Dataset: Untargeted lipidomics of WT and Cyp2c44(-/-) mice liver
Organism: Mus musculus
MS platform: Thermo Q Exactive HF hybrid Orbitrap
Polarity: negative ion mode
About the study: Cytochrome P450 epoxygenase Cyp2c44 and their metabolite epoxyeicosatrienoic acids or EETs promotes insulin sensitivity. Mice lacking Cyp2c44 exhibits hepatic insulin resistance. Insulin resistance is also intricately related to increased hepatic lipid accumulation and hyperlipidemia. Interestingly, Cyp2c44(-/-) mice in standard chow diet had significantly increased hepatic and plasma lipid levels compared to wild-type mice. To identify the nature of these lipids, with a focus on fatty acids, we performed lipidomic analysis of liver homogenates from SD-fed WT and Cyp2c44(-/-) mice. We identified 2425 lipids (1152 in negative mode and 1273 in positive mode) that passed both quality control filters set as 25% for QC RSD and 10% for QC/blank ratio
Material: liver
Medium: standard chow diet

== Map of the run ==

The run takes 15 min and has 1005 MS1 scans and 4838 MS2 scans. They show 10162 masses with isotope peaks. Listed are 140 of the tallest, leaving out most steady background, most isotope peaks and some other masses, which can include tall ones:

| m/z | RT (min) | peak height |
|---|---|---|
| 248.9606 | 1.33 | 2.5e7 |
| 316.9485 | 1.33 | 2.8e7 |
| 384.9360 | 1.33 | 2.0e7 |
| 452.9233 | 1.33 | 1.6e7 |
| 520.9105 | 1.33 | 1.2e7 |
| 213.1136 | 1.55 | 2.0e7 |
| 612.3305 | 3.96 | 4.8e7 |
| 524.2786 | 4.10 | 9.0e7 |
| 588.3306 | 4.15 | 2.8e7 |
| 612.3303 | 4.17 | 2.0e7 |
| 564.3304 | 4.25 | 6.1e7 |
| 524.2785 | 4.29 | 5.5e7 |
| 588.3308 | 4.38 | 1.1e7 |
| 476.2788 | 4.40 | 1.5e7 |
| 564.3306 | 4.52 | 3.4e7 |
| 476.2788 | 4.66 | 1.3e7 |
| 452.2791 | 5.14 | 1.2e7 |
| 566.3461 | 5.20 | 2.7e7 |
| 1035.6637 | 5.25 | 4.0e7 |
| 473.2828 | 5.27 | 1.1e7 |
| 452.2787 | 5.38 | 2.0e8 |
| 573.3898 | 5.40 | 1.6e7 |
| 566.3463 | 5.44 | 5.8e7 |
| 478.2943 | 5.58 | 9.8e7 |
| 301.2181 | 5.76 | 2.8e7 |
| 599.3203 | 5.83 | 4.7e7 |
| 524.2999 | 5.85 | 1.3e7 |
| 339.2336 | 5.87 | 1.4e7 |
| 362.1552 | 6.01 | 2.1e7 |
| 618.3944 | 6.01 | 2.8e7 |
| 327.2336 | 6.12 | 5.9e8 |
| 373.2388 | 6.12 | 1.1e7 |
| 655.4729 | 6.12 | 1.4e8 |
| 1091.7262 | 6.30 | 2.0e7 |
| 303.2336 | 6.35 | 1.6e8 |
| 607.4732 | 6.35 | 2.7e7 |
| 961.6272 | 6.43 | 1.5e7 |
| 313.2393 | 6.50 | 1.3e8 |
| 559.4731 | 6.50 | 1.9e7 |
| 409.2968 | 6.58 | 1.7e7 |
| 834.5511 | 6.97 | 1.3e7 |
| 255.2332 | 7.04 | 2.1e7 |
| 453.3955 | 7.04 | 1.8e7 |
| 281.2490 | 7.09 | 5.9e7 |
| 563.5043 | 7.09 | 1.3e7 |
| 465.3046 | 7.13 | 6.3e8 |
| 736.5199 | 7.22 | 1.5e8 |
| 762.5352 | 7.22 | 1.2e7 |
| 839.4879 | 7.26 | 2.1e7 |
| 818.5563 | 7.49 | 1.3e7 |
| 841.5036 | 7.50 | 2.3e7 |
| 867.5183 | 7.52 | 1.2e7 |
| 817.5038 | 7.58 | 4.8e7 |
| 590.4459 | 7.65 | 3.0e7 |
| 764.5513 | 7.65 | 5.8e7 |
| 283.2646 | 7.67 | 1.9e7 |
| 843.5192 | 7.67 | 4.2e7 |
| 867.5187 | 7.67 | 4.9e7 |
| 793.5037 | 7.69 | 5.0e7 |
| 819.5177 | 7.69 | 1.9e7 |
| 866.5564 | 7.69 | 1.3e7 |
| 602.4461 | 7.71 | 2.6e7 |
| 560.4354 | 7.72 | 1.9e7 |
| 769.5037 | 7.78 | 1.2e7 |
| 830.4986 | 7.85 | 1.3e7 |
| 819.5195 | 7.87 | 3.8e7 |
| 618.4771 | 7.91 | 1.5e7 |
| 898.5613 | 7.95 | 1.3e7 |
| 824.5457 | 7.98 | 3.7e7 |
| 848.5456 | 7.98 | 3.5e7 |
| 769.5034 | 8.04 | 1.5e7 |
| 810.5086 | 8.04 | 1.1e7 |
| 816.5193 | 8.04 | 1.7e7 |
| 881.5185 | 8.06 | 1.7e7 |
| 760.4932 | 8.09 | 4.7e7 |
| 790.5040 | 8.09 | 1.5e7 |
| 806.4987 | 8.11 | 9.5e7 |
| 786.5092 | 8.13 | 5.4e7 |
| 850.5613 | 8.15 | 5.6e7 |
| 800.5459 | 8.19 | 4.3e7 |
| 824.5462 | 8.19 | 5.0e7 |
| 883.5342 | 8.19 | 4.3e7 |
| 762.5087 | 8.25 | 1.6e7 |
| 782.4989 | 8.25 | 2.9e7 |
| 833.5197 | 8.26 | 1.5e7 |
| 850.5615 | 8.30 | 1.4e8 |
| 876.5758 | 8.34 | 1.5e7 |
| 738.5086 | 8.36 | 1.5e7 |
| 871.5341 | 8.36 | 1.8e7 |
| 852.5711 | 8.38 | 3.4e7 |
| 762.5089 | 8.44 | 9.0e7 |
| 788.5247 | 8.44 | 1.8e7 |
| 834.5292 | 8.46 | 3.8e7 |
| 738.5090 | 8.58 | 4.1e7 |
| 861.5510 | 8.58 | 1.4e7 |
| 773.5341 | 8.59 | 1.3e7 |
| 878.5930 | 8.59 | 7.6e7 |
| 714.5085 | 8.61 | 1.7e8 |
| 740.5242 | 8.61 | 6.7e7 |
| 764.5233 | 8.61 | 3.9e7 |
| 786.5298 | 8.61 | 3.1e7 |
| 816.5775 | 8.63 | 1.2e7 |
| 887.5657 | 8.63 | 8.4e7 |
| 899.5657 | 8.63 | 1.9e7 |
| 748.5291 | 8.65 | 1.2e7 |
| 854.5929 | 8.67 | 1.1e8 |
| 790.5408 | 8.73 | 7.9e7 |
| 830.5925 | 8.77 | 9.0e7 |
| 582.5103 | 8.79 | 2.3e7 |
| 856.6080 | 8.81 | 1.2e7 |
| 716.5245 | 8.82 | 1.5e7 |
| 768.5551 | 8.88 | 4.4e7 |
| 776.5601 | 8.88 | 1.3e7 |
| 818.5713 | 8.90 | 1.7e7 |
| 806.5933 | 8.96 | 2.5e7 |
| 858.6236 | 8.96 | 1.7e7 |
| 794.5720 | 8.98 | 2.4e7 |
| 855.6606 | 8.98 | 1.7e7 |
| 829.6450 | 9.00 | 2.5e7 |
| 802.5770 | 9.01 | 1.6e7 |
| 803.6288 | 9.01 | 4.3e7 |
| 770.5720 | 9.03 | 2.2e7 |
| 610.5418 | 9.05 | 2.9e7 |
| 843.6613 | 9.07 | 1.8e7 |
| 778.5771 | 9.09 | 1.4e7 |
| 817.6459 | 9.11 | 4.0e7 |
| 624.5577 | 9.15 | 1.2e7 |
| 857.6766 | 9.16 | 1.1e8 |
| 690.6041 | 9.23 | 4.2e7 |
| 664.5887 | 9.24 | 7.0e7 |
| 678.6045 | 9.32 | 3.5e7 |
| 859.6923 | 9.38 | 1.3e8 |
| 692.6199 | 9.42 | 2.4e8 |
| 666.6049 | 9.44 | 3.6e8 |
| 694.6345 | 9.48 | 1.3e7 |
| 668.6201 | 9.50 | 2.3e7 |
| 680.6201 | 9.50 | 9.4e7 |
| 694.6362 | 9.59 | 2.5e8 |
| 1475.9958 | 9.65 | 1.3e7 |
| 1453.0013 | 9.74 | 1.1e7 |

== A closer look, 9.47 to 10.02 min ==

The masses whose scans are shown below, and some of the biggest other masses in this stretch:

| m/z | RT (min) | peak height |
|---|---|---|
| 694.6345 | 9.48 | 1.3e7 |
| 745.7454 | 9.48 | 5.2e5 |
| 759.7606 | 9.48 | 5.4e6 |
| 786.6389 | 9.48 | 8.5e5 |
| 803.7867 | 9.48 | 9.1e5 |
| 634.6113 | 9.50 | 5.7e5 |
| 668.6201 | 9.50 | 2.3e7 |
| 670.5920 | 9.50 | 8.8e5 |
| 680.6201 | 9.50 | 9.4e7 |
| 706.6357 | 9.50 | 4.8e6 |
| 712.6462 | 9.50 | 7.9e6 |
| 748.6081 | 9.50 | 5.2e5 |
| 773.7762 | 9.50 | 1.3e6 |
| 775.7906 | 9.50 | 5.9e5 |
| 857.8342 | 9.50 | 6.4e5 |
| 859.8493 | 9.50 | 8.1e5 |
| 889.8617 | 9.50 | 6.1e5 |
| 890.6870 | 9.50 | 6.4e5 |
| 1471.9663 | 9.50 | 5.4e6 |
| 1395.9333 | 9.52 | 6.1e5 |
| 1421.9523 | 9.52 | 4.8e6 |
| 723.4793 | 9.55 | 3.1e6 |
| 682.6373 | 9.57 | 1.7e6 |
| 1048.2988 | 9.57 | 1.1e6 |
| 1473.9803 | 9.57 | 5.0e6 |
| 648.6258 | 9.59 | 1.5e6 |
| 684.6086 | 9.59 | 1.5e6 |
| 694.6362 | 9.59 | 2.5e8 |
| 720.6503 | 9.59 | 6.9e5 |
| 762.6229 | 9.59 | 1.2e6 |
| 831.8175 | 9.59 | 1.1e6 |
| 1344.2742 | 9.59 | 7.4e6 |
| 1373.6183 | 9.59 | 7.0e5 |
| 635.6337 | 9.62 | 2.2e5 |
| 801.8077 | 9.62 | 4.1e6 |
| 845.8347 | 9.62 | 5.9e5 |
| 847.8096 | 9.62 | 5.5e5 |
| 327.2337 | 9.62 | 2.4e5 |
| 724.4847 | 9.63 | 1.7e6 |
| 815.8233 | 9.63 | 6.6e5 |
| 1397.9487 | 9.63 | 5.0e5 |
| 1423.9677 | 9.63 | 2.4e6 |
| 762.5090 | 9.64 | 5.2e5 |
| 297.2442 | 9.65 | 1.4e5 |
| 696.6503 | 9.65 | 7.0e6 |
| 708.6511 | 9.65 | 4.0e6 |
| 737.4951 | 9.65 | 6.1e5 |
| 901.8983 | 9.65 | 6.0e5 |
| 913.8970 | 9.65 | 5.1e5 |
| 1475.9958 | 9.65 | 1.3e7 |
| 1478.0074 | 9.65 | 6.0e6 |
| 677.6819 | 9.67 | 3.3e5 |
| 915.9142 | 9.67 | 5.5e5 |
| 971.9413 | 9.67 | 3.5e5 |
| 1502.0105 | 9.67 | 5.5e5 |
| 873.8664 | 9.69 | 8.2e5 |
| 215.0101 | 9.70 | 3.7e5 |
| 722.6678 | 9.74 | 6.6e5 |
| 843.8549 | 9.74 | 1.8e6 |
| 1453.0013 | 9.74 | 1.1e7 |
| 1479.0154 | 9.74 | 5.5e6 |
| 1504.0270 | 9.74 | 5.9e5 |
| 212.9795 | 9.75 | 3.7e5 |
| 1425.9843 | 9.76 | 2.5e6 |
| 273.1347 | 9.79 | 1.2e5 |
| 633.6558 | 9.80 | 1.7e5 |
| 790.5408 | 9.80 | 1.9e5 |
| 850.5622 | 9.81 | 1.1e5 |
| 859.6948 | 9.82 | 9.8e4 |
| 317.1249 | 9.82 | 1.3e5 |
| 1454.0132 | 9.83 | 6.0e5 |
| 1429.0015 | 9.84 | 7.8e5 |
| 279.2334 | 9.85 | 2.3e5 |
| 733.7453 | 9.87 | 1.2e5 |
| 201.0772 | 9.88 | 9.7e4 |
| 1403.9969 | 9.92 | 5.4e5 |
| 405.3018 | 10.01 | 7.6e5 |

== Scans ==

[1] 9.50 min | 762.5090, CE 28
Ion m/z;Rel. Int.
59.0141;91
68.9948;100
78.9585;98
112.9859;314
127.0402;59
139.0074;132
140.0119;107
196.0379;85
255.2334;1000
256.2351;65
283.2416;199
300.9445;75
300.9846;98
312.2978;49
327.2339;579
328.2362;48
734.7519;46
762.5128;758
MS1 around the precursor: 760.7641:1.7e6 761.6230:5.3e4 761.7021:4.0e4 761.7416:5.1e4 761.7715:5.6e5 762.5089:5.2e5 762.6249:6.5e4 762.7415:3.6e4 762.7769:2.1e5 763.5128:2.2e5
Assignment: phosphatidylethanolamine; PE 16:0_22:6; C43H74NO8P; [M-H]-. Chain lengths come from the fragments; sn-positions and double-bond positions are open.
Peak assignments: 59.0141 = C2H3O2-; 78.9585 = O3P-; 127.0402 = C6H7O3-; 140.0119 = C2H7NO4P-; 196.0379 = C5H11NO5P-; 255.2334 = C16H31O2-; 327.2339 = C22H31O2-; 762.5128 = precursor

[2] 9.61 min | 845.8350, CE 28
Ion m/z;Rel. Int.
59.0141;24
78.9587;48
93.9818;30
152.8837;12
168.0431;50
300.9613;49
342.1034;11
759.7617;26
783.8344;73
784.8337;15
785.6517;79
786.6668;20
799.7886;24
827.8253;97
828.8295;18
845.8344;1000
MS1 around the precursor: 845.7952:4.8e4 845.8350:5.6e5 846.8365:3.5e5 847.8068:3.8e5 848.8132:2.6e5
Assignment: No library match. Formula: undetermined. Mass differences fit H2O to 827.8253. Fragments with one fitting formula: 59.0141 C2H3O2-.

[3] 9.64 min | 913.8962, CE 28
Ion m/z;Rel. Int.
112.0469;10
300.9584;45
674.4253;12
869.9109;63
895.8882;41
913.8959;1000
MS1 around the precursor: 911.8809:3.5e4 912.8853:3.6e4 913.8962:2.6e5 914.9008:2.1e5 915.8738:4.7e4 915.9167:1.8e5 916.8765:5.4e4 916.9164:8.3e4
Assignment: Best ion formula, uncertain: C61H117O4-.

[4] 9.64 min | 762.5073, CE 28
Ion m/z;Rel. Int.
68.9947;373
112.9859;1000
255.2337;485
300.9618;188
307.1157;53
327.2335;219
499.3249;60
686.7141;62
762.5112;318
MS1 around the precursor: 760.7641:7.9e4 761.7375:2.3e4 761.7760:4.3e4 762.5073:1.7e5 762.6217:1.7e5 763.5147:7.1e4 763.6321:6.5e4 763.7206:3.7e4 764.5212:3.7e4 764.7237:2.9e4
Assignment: Ion formula C43H73NO8P-; adduct and structure open. This scan alone may not settle the call. Much of the strong signal is not assigned to this ion.

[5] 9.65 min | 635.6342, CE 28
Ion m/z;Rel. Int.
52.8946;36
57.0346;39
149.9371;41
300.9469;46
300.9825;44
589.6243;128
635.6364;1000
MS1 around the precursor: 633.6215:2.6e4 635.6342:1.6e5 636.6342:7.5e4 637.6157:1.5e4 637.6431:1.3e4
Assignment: Reads as inorganic or metal-containing ion.

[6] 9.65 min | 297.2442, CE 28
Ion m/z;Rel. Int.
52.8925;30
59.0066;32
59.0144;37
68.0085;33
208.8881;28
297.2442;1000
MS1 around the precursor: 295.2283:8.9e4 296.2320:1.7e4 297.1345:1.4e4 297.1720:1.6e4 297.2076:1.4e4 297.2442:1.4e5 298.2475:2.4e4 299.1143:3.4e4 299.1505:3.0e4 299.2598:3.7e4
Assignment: Ion formula C18H33O3-; adduct and structure open.

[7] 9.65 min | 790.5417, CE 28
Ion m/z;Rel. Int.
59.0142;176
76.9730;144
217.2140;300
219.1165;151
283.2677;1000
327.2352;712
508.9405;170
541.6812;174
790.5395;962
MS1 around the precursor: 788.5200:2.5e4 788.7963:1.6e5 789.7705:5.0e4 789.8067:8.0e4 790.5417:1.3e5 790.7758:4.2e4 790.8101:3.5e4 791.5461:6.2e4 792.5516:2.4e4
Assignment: Ion formula C45H77NO8P-; adduct and structure open.

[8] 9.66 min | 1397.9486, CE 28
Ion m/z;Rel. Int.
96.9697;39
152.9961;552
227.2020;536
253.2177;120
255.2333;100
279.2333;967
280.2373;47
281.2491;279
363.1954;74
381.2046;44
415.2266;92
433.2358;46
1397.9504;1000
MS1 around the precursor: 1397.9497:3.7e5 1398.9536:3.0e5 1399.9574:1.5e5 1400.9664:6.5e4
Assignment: Tentatively the lipid CL 68:5 (C77H140O17P2, [M-H]-).
Peak assignments: 96.9697 = H2O4P-; 152.9961 = C3H6O5P-; 227.2020 = C14H27O2-; 253.2177 = C16H29O2-; 255.2333 = C16H31O2-; 279.2333 = C18H31O2-; 281.2491 = C18H33O2-; 363.1954 = C17H32O6P-; 381.2046 = C17H34O7P-; 415.2266 = C21H36O6P-; 433.2358 = C21H38O7P-; 1397.9504 = precursor

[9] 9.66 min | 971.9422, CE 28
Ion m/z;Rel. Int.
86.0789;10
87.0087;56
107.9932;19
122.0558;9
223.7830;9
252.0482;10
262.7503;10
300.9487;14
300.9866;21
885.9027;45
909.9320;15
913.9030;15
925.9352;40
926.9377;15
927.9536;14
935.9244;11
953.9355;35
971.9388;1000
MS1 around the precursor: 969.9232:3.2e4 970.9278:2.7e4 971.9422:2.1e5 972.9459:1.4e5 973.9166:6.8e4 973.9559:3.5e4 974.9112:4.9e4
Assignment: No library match. Formula: undetermined. Mass differences fit CO2 to 927.9536, CH2O2 to 925.9352. Fragments with one fitting formula: 87.0087 C3H3O3-.

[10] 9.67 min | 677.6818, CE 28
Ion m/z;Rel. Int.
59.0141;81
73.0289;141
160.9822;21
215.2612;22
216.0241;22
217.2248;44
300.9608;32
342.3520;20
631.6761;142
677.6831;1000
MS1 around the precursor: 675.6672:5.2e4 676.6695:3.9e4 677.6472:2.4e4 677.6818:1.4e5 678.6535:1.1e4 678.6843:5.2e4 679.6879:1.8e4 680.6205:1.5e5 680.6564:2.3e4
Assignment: Best ion formula, uncertain: C45H89O3-.
Peak assignments: 59.0141 = C2H3O2-; 73.0289 = C3H5O2-; 631.6761 = C44H87O-; 677.6831 = precursor

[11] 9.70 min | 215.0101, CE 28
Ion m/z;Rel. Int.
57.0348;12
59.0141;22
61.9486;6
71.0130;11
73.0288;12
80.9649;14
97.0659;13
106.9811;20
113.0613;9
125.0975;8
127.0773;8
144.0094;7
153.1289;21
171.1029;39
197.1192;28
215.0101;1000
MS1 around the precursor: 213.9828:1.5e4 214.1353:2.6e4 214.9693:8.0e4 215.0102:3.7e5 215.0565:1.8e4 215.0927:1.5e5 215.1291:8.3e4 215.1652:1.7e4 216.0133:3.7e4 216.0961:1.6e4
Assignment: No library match. Formula: undetermined. Fragments with one fitting formula: 59.0141 C2H3O2-, 57.0348 C3H5O-.

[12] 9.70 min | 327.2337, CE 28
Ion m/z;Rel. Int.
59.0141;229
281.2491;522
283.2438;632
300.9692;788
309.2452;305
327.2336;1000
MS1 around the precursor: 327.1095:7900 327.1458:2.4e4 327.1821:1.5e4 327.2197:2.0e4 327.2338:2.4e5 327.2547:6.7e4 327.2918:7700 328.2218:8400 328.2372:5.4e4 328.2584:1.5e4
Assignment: Ion formula C22H31O2-; adduct and structure open. May be an in-source fragment.

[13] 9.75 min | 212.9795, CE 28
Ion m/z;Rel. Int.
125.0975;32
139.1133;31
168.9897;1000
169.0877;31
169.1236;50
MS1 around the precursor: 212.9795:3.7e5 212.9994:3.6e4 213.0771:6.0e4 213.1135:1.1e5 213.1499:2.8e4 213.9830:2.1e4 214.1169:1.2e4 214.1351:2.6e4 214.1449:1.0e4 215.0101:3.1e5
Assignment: Tentatively PFBA, O=C(O)C(F)(F)C(F)(F)C(F)(F)F (C4HF7O2, [M-H]-). Likely class: Alkyl halides.
Peak assignments: 168.9897 = C3F7-
Structure candidates for C4HF7O2 [M-H]-, most likely first: PFBA, O=C(O)C(F)(F)C(F)(F)C(F)(F)F (58%); none of these (42%)

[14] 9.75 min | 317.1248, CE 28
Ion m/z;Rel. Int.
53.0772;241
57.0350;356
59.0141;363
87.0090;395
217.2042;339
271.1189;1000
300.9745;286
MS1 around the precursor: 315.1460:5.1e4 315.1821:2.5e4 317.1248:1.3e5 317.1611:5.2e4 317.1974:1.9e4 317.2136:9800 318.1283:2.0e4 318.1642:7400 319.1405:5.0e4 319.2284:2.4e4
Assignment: Ion formula C14H21O8-; adduct and structure open.
Peak assignments: 57.0350 = C3H5O-; 59.0141 = C2H3O2-; 87.0090 = C3H3O3-; 271.1189 = C13H19O6-

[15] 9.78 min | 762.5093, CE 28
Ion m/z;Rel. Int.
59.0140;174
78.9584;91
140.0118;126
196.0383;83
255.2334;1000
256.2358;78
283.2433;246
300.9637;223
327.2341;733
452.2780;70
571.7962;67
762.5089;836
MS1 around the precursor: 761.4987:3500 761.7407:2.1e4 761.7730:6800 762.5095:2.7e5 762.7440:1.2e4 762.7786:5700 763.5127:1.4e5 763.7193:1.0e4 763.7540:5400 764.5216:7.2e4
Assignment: Lipid: PE 16:0_22:6 (C43H74NO8P, [M-H]-). Double-bond positions are not determined.
Peak assignments: 59.0140 = C2H3O2-; 78.9584 = O3P-; 140.0118 = C2H7NO4P-; 196.0383 = C5H11NO5P-; 255.2334 = C16H31O2-; 283.2433 = C21H31-; 327.2341 = C22H31O2-; 452.2780 = C21H43NO7P-; 762.5089 = precursor

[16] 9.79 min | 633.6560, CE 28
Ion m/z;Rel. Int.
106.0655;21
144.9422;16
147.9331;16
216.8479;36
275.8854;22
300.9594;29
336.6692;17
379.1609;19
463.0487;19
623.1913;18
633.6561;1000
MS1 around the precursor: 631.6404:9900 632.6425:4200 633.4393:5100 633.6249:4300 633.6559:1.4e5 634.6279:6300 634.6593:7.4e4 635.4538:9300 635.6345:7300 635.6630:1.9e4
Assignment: Reads as inorganic or metal-containing ion.

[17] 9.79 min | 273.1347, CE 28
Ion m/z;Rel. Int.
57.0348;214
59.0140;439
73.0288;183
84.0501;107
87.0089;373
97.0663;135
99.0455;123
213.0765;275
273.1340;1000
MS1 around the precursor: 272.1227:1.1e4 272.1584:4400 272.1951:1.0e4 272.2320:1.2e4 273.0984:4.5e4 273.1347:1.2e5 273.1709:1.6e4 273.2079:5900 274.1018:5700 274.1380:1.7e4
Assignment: Ion formula C13H21O6-; adduct and structure open.
Peak assignments: 57.0348 = C3H5O-; 59.0140 = C2H3O2-; 73.0288 = C3H5O2-; 87.0089 = C3H3O3-; 97.0663 = C6H9O-; 99.0455 = C5H7O2-; 213.0765 = C10H13O5-; 273.1340 = precursor

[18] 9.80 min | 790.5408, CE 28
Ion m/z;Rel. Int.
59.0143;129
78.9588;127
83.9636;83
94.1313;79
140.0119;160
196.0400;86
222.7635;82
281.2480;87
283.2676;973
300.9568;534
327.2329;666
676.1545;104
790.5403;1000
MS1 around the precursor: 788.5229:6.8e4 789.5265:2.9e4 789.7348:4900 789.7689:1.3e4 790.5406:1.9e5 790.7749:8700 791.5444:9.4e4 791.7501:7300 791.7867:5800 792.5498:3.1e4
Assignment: Ion formula C45H77NO8P-; adduct and structure open.

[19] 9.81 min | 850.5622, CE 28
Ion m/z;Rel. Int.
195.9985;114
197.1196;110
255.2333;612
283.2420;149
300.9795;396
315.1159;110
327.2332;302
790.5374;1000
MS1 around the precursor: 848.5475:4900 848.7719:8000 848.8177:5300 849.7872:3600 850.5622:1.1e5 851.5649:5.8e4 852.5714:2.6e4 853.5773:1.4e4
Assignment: phosphatidylcholine; PC 16:0_22:6; C46H80NO8P; [M+HCOO]-. Double-bond positions are not determined.
Peak assignments: 255.2333 = C16H31O2-; 315.1159 = C18H20O3P-; 327.2332 = C22H31O2-; 790.5374 = C45H77NO8P-

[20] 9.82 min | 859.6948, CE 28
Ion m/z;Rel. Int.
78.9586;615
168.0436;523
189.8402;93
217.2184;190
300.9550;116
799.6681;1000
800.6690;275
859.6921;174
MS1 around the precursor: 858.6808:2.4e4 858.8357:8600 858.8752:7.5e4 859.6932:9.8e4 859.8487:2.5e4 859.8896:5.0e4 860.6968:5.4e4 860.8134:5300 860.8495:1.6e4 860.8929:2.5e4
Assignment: Level 3: SM 42:1;O2 | C47H95N2O6P | [M+HCOO]-. Sum composition; the individual chains are not resolved.
Peak assignments: 78.9586 = O3P-; 168.0436 = C4H11NO4P-; 217.2184 = C13H29O2-; 799.6681 = C46H92N2O6P-; 859.6921 = precursor

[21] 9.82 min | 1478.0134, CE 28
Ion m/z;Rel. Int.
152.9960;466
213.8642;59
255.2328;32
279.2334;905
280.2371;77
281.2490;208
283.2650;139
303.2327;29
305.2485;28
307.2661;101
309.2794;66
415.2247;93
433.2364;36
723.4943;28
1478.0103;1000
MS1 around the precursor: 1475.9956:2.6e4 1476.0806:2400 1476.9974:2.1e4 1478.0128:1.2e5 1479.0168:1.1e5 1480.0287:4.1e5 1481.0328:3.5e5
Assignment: Best ion formula, uncertain: C83H147O17P2-.
Peak assignments: 152.9960 = C3H6O5P-; 279.2334 = C18H31O2-; 281.2490 = C18H33O2-; 283.2650 = C18H35O2-; 309.2794 = C20H37O2-; 415.2247 = C21H36O6P-; 433.2364 = C21H38O7P-; 1478.0103 = precursor

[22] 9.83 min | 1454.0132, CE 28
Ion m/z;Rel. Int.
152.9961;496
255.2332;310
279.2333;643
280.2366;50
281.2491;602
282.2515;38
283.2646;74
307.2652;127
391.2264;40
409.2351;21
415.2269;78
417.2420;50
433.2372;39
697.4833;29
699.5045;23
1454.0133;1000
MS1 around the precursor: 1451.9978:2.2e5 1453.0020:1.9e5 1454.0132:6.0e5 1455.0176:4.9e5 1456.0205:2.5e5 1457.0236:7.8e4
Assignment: Best ion formula, uncertain: C81H147O17P2-. This spectrum alone may not be enough to confirm it.
Peak assignments: 152.9961 = C3H6O5P-; 255.2332 = C16H31O2-; 279.2333 = C18H31O2-; 281.2491 = C18H33O2-; 283.2646 = C18H35O2-; 307.2652 = C20H35O2-; 391.2264 = C19H36O6P-; 417.2420 = C21H38O6P-; 433.2372 = C21H38O7P-; 1454.0133 = precursor

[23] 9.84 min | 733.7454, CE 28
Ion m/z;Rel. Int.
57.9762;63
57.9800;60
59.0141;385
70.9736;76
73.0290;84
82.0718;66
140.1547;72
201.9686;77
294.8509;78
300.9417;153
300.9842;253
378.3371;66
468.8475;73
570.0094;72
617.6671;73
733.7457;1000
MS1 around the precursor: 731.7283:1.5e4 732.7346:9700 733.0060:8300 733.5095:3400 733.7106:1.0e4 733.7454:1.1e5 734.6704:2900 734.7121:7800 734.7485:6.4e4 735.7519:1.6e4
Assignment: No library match. Formula: undetermined. Fragments with one fitting formula: 73.0290 C3H5O2-, 59.0141 C2H3O2-.

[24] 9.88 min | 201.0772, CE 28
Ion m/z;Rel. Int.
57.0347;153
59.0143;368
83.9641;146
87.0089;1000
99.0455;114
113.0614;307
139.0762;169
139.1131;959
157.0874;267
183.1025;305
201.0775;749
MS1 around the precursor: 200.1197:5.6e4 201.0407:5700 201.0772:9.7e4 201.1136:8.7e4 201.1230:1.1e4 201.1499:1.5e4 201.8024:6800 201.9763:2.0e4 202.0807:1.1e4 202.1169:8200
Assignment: Best ion formula, uncertain: C9H13O5-. This spectrum alone may not be enough to confirm it. The spectrum may be mixed.
Peak assignments: 57.0347 = C3H5O-; 59.0143 = C2H3O2-; 87.0089 = C3H3O3-; 99.0455 = C5H7O2-; 113.0614 = C6H9O2-; 139.0762 = C8H11O2-; 157.0874 = C8H13O3-; 201.0775 = precursor

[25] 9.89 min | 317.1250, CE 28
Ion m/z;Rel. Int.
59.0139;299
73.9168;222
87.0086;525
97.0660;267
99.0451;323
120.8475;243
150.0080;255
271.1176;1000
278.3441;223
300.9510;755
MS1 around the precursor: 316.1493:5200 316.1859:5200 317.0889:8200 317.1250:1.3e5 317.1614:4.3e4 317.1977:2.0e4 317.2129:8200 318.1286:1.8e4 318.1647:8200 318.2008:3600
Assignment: Ion formula C14H21O8-; adduct and structure open. This scan alone may not settle the call.

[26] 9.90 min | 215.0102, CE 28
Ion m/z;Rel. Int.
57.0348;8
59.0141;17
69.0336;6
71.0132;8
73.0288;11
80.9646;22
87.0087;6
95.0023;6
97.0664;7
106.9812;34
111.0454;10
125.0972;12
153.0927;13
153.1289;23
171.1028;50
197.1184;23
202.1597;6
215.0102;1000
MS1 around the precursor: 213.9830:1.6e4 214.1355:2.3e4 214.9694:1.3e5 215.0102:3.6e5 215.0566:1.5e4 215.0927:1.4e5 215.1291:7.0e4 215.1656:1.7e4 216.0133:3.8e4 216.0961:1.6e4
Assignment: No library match. Formula: undetermined. Fragments with one fitting formula: 111.0454 C6H7O2-, 87.0087 C3H3O3-, 59.0141 C2H3O2-, 57.0348 C3H5O-. The spectrum may be mixed.

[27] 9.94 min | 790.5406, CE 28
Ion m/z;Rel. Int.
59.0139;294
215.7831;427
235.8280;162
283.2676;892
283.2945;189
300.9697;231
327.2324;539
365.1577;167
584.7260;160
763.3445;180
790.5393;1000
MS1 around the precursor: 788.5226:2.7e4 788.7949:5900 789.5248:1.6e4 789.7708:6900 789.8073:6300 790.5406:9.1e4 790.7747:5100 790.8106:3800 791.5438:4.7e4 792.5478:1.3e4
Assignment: Best ion formula, uncertain: C45H77NO8P-. Much of the strong signal is not assigned to this ion.

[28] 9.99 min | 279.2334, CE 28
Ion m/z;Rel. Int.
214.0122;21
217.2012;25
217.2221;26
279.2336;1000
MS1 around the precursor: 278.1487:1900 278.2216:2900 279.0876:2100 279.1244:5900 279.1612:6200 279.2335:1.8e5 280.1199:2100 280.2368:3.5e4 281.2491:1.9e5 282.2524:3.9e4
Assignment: Best ion formula, uncertain: C18H31O2-. May be an in-source fragment.

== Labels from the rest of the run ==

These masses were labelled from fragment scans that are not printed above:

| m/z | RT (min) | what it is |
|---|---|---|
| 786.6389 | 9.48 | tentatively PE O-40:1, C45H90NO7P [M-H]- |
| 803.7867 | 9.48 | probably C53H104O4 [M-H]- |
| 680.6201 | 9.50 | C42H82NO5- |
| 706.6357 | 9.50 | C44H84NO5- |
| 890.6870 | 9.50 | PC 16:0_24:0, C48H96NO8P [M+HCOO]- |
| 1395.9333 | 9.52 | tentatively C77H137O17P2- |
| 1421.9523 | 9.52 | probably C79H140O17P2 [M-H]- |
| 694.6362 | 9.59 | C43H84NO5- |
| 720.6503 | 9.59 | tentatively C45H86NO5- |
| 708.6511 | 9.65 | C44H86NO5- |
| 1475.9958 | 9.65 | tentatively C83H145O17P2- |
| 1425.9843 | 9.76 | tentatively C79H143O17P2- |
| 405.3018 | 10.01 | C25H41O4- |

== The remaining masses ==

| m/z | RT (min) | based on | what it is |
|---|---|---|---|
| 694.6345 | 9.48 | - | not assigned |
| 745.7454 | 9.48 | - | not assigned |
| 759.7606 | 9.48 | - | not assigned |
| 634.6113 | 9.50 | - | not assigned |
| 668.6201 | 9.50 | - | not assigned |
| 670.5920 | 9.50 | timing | probably [M+Cl]- of the molecule that gives 680.6201 (C41H81NO3) |
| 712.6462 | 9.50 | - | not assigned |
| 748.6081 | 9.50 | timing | probably [M+HCOO+HCOONa]- of the molecule that gives 680.6201 (C41H81NO3) |
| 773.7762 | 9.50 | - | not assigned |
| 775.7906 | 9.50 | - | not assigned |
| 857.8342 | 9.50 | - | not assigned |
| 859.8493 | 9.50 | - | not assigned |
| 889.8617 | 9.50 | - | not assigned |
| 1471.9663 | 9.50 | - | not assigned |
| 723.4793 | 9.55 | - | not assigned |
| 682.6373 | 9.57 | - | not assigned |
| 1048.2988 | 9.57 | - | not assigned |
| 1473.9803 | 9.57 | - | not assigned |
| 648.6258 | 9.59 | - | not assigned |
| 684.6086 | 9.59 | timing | probably [M+Cl]- of the molecule that gives 694.6362 (C42H83NO3) |
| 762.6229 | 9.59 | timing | probably [M+HCOO+HCOONa]- of the molecule that gives 694.6362 (C42H83NO3) |
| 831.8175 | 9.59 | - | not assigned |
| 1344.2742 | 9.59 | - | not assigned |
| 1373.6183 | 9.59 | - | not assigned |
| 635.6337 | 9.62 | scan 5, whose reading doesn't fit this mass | not assigned |
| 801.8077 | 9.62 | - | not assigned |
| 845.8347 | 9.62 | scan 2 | not assigned |
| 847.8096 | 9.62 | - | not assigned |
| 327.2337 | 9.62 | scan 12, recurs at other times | probably C22H31O2- (perhaps background, or a peak's tail) |
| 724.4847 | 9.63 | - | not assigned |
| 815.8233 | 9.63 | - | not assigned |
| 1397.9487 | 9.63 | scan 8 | tentatively CL 68:5, C77H140O17P2 [M-H]- |
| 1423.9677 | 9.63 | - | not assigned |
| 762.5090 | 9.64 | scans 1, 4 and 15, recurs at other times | PE 16:0_22:6, C43H74NO8P [M-H]- (perhaps background, or a peak's tail) |
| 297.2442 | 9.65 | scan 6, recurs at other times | probably C18H33O3- (perhaps background, or a peak's tail) |
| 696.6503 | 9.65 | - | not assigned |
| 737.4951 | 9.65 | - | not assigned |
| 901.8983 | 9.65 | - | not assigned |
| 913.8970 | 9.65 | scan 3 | tentatively C61H117O4- |
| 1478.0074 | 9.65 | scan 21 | tentatively C83H147O17P2- |
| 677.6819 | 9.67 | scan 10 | tentatively C45H89O3- |
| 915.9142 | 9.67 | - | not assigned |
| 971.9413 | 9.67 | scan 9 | not assigned |
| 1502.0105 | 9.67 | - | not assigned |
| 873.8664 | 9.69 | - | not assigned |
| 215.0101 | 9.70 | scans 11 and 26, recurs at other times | not assigned (perhaps background, or a peak's tail) |
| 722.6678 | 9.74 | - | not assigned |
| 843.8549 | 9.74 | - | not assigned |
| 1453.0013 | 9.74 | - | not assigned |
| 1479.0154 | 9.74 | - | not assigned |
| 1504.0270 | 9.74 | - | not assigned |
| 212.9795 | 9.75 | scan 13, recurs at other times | tentatively PFBA, C4HF7O2 [M-H]-, usually a lab contaminant (perhaps background, or a peak's tail) |
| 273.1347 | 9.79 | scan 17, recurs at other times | C13H21O6- (perhaps background, or a peak's tail) |
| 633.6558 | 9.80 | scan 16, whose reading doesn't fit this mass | not assigned |
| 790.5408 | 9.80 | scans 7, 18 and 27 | probably C45H77NO8P- |
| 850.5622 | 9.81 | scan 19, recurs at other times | PC 16:0_22:6, C46H80NO8P [M+HCOO]- (perhaps background, or a peak's tail) |
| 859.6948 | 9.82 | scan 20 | SM 42:1;O2, C47H95N2O6P [M+HCOO]- |
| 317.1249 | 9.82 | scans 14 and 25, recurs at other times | C14H21O8- (perhaps background, or a peak's tail) |
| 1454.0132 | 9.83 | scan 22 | tentatively C81H147O17P2- |
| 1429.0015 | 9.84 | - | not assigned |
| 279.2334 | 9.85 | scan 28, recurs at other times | tentatively C18H31O2- (perhaps background, or a peak's tail) |
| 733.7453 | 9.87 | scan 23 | not assigned |
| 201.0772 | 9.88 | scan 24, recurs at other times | tentatively C9H13O5- (the spectrum may be mixed) (perhaps background, or a peak's tail) |
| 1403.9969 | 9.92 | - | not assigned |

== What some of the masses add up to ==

- At 9.50 min, 3 masses probably come from one molecule, C41H81NO3: 680.6201 [M+HCOO]-, 670.5920 [M+Cl]- and 748.6081 [M+HCOO+HCOONa]-.
- At 9.59 min, 3 masses probably come from one molecule, C42H83NO3: 694.6362 [M+HCOO]-, 684.6086 [M+Cl]- and 762.6229 [M+HCOO+HCOONa]-.